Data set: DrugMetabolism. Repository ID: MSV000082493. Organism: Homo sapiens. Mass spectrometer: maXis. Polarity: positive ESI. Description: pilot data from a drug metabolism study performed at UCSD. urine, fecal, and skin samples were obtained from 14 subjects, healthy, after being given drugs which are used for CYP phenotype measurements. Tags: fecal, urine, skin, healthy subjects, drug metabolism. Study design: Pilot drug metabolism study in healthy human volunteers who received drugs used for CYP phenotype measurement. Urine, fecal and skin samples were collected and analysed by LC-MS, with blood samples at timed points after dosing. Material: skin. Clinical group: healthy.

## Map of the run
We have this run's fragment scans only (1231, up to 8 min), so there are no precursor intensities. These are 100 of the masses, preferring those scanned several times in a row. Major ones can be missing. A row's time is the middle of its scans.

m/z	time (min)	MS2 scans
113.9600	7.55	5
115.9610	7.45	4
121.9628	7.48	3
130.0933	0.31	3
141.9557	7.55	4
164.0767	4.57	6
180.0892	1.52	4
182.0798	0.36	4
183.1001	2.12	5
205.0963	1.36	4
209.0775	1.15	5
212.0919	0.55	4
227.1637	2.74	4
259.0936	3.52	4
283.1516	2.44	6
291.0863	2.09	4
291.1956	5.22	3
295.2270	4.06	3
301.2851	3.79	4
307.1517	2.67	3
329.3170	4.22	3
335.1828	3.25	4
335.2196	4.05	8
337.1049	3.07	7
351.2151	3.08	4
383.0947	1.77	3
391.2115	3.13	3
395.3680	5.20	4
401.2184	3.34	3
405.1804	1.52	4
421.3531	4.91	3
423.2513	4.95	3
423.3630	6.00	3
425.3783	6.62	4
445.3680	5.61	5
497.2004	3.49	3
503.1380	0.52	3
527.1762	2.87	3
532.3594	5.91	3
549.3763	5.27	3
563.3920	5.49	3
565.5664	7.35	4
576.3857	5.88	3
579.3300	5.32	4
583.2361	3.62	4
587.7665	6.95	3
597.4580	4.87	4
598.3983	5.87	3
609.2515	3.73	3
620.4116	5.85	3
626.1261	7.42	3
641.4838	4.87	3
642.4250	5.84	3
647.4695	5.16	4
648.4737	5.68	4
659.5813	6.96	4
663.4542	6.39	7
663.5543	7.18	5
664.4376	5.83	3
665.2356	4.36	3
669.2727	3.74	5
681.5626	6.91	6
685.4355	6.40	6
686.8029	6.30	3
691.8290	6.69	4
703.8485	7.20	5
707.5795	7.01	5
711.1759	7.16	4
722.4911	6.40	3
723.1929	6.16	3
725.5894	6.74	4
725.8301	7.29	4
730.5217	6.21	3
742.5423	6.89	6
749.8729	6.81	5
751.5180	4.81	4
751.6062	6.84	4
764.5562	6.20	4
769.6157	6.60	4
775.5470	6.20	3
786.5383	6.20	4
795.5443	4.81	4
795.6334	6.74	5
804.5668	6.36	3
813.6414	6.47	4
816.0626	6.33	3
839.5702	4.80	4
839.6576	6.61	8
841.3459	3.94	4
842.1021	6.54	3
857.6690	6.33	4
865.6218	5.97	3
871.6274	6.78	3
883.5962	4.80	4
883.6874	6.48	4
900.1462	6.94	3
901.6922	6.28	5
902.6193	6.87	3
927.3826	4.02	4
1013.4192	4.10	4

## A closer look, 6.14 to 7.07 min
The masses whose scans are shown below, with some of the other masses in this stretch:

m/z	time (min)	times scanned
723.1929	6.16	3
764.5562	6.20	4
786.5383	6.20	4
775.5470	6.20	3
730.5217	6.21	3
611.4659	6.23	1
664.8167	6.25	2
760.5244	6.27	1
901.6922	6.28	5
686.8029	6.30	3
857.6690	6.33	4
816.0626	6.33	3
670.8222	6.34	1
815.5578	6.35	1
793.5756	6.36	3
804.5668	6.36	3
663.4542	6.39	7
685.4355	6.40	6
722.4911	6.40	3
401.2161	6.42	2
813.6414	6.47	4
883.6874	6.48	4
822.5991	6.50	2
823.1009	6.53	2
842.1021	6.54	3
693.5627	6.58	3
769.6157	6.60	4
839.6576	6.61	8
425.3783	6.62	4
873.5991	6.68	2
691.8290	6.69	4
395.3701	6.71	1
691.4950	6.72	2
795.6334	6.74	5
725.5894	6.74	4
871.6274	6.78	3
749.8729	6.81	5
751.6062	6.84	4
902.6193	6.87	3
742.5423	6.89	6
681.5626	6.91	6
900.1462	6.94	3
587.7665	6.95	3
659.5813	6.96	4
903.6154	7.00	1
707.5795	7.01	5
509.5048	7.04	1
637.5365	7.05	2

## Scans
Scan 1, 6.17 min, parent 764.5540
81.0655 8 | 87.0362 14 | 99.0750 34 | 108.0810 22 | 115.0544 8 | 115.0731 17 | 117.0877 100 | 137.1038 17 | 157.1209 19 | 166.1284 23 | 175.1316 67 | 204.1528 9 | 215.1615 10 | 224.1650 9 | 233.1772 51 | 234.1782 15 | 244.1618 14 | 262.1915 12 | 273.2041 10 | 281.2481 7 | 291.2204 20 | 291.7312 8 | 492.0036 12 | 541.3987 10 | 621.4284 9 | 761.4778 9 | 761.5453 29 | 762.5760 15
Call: Fragments with one fitting formula: 115.0544 C9H7+, 108.0810 C7H10N+.

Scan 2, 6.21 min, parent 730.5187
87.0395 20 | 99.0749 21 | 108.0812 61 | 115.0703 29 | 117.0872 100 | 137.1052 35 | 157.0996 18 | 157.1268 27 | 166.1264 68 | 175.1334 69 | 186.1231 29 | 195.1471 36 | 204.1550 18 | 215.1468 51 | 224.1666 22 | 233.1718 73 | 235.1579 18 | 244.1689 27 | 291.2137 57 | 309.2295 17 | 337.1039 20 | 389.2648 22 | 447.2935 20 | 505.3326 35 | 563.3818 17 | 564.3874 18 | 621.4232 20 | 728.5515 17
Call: Tentative composition C41H74NNaO6P+. This ion alone may not settle the call.

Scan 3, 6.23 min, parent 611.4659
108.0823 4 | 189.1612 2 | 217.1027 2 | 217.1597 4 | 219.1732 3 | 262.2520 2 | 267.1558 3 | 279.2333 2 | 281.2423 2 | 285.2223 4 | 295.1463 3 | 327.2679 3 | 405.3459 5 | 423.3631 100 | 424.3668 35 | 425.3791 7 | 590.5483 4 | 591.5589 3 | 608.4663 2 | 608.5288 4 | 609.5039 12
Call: Ion C39H63O5+, likely [M+H]+ of C39H62O5; structure open. This scan alone may not settle the call. Confidence 0.81.
Assigned peaks: 217.1597 = C15H21O+; 405.3459 = C30H45+; 423.3631 = C30H47O+; 425.3791 = C30H49O+

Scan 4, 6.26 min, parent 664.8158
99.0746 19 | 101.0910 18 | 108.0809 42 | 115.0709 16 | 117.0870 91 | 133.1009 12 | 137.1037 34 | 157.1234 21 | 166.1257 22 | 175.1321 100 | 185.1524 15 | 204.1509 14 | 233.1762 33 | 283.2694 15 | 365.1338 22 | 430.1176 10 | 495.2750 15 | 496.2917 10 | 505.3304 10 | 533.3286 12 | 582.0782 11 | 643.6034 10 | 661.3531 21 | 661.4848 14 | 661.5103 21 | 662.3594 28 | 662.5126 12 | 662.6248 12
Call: Fragments with one fitting formula: 133.1009 C10H13+, 108.0809 C7H10N+.

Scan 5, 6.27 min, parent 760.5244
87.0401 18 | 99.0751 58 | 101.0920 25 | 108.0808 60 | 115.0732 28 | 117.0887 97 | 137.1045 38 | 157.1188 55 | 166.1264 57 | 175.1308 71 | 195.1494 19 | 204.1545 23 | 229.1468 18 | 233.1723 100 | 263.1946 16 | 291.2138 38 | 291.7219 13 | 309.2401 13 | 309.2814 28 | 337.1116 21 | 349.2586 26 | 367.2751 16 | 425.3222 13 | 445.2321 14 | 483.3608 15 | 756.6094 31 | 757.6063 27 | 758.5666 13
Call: Fragments with one fitting formula: 108.0808 C7H10N+.

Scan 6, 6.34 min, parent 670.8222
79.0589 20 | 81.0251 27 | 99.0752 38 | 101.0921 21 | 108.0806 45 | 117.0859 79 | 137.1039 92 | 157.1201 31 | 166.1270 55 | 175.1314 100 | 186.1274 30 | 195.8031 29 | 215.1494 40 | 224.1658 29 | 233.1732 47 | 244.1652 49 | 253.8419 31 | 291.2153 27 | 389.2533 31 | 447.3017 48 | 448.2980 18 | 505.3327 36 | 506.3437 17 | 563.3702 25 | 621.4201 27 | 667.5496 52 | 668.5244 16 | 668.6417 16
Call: Fragments with one fitting formula: 108.0806 C7H10N+.

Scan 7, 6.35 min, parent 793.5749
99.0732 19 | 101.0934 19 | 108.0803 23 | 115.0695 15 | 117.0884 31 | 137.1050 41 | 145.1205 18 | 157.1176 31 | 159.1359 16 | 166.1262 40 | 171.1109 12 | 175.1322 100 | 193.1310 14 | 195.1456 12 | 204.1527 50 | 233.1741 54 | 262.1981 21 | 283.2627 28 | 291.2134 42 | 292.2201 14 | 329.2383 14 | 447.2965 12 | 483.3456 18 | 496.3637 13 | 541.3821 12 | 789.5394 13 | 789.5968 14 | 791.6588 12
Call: Tentative composition C46H82O8P+. This ion alone may not settle the call.

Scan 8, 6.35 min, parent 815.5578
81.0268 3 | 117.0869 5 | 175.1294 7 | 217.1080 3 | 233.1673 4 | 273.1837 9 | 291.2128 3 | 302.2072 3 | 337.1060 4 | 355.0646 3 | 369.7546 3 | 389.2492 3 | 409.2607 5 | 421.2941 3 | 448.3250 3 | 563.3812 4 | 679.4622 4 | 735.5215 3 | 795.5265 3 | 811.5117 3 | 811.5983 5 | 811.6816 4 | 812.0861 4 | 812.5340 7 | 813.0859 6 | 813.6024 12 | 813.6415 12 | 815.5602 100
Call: Tentative composition C46H81NaO8P+. This ion alone may not settle the call.

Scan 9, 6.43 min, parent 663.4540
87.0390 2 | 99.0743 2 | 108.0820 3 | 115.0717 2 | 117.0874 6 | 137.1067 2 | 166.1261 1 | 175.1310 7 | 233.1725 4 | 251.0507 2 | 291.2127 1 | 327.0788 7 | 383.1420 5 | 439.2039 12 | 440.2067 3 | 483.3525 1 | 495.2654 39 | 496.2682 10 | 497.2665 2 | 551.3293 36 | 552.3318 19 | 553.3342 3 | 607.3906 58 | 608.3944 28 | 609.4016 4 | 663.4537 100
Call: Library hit: Tris(2,4-di-tert-butylphenyl)phosphate; C42H63O4P; [M+H]+; CC(C)(C)c1ccc(OP(=O)(Oc2ccc(C(C)(C)C)cc2C(C)(C)C)Oc2ccc(C(C)(C)C)cc2C(C)(C)C)c(C(C)(C)C)c1.
Assigned peaks: 383.1420 = C22H24O4P+; 439.2039 = C26H32O4P+; 495.2654 = C30H40O4P+; 551.3293 = C34H48O4P+; 607.3906 = C38H56O4P+ (loss of C4H8); 609.4016 = C38H58O4P+ (loss of C4H6); 663.4537 = C42H64O4P+ (precursor)

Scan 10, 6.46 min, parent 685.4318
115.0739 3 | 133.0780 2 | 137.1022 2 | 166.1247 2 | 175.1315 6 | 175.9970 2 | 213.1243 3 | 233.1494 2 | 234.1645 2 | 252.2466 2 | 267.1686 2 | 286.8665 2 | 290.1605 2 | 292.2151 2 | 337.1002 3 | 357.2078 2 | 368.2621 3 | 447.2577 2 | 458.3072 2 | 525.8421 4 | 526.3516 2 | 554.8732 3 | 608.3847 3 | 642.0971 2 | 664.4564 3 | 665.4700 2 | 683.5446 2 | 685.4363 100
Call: Elutes with scan 9, and the two masses fit one molecule, C42H63O4P, as [M+H]+ there and [M+Na]+ here. That would make the ion C42H63NaO4P+.

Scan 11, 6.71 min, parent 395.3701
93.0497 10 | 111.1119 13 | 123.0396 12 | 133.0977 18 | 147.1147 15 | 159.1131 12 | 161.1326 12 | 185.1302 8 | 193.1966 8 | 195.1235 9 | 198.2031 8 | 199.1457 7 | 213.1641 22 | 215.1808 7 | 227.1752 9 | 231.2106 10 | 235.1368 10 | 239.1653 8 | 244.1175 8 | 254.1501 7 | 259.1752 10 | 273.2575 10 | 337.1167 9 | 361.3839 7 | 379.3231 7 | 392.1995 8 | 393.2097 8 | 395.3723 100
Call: Precursor loses H2S to 361.3839.

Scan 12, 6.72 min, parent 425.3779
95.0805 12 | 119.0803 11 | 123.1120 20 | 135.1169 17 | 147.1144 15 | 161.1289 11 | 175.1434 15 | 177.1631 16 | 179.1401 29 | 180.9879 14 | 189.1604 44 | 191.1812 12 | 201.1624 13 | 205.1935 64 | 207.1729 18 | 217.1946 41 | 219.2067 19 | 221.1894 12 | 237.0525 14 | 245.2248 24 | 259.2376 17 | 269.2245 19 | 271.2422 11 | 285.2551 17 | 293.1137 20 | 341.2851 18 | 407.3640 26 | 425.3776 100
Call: The ion is C30H49O+.

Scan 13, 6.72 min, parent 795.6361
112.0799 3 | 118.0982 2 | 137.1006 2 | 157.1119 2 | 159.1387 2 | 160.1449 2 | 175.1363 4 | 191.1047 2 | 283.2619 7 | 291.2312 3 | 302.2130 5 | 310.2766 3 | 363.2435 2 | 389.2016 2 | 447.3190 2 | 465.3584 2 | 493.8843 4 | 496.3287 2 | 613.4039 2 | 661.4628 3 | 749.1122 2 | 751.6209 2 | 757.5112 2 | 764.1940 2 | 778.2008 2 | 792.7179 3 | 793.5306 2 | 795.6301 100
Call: Fragments with one fitting formula: 160.1449 C7H18N3O+, 159.1387 C9H19O2+, 118.0982 C4H12N3O+.

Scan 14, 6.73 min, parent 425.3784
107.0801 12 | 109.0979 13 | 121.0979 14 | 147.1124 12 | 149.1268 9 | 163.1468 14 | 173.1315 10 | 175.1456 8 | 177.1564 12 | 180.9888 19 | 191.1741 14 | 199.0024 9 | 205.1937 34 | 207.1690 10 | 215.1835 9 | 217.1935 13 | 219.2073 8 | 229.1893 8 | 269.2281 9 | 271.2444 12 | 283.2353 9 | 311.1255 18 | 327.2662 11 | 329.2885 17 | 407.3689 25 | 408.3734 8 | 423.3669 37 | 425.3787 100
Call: The ion is C30H49O+.

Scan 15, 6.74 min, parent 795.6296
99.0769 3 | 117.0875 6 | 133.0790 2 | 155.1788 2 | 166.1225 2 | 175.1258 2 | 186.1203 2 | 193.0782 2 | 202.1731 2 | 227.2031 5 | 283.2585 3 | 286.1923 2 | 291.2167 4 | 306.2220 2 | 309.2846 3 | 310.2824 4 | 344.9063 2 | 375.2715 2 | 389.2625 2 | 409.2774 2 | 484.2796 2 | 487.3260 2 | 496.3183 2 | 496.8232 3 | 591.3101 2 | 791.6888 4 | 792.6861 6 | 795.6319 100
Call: Fragments with one fitting formula: 155.1788 C11H23+.

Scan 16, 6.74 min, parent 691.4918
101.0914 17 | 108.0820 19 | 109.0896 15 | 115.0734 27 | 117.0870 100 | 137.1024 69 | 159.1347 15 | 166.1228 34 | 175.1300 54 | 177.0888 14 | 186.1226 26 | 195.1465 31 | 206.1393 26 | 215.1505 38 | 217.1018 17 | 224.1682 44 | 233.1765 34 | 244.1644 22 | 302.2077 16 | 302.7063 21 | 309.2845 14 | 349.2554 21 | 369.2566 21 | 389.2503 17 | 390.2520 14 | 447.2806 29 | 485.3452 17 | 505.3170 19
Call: Fragments with one fitting formula: 108.0820 C7H10N+.

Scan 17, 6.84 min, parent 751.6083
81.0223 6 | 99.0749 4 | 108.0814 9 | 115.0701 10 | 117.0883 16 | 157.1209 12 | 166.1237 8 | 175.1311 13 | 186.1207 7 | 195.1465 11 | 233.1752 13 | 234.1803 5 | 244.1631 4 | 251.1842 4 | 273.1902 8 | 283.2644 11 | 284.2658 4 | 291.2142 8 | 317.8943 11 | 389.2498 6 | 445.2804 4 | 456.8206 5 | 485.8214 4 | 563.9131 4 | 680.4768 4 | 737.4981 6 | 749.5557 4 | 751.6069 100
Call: Fragments with one fitting formula: 108.0814 C7H10N+.

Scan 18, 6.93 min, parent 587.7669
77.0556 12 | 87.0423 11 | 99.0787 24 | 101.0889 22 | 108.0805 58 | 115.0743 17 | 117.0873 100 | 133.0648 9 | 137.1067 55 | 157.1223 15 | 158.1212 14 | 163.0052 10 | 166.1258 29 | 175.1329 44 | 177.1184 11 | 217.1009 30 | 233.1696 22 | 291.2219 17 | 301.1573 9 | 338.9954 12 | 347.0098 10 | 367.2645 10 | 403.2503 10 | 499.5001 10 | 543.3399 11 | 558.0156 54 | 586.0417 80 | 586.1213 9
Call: Fragments with one fitting formula: 108.0805 C7H10N+, 87.0423 C4H7O2+.

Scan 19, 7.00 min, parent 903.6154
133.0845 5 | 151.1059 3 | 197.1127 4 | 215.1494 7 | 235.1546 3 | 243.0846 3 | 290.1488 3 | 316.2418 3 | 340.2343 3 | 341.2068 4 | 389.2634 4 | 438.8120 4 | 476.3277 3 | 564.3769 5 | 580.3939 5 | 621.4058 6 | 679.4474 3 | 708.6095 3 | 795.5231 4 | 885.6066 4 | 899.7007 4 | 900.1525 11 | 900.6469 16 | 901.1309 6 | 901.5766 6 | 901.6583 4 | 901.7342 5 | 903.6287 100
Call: Precursor loses H2O to 885.6066. Fragments with one fitting formula: 151.1059 C5H15N2O3+.

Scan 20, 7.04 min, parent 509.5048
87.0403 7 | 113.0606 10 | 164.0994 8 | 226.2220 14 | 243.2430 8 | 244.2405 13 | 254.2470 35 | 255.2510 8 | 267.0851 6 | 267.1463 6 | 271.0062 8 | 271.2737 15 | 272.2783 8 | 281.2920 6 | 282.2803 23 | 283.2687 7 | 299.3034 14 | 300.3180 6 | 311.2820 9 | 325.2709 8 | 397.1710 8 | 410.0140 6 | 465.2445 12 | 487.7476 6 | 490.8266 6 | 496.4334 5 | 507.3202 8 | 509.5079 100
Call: Fragments with one fitting formula: 113.0606 C6H9O2+. Tentative formulas, best first: C32H65N2O2+, score 0.23.

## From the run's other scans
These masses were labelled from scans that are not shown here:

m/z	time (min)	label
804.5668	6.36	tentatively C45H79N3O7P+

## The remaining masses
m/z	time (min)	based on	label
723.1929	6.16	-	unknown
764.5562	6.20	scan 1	unknown
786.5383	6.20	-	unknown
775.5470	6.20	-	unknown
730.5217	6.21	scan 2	tentatively C41H74NNaO6P+
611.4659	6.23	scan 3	probably C39H62O5 [M+H]+
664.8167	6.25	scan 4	unknown
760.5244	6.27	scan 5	unknown
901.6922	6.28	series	likely a PEG-type polymer or detergent, in a series 44.026 Da apart in neutral mass
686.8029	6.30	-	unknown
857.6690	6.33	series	likely a PEG-type polymer or detergent, in a series 44.026 Da apart in neutral mass
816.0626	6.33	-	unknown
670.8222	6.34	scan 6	unknown
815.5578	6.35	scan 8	tentatively C46H81NaO8P+
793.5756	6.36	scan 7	tentatively C46H82O8P+
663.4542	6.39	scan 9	putatively Tris(2,4-di-tert-butylphenyl)phosphate, C42H63O4P [M+H]+, usually a lab contaminant
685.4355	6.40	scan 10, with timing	probably [M+Na]+ of the molecule that gives 663.4542 (putatively Tris(2,4-di-tert-butylphenyl)phosphate), usually a lab contaminant
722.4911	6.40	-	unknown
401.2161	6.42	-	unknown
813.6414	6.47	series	likely a PEG-type polymer or detergent, in a series 44.026 Da apart in neutral mass
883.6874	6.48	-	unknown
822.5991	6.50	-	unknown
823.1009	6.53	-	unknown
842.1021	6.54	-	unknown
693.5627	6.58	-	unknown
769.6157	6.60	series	likely a PEG-type polymer or detergent, in a series 44.026 Da apart in neutral mass
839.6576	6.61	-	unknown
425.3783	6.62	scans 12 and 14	probably C30H49O+
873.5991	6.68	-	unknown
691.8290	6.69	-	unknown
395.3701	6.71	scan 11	unknown
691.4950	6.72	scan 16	unknown
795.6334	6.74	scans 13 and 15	unknown
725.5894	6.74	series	likely a PEG-type polymer or detergent, in a series 44.026 Da apart in neutral mass
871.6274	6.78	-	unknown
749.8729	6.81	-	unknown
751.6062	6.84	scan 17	unknown
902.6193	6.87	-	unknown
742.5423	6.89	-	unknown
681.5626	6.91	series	likely a PEG-type polymer or detergent, in a series 44.026 Da apart in neutral mass
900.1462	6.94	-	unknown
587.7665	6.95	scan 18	unknown
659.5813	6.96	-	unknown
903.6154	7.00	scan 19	unknown
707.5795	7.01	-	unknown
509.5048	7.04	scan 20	unknown
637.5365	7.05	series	likely a PEG-type polymer or detergent, in a series 44.026 Da apart in neutral mass

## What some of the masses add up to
- At 6.39 min, 2 masses probably come from one molecule, putatively Tris(2,4-di-tert-butylphenyl)phosphate (C42H63O4P), usually a lab contaminant: 663.4542 [M+H]+ and 685.4355 [M+Na]+.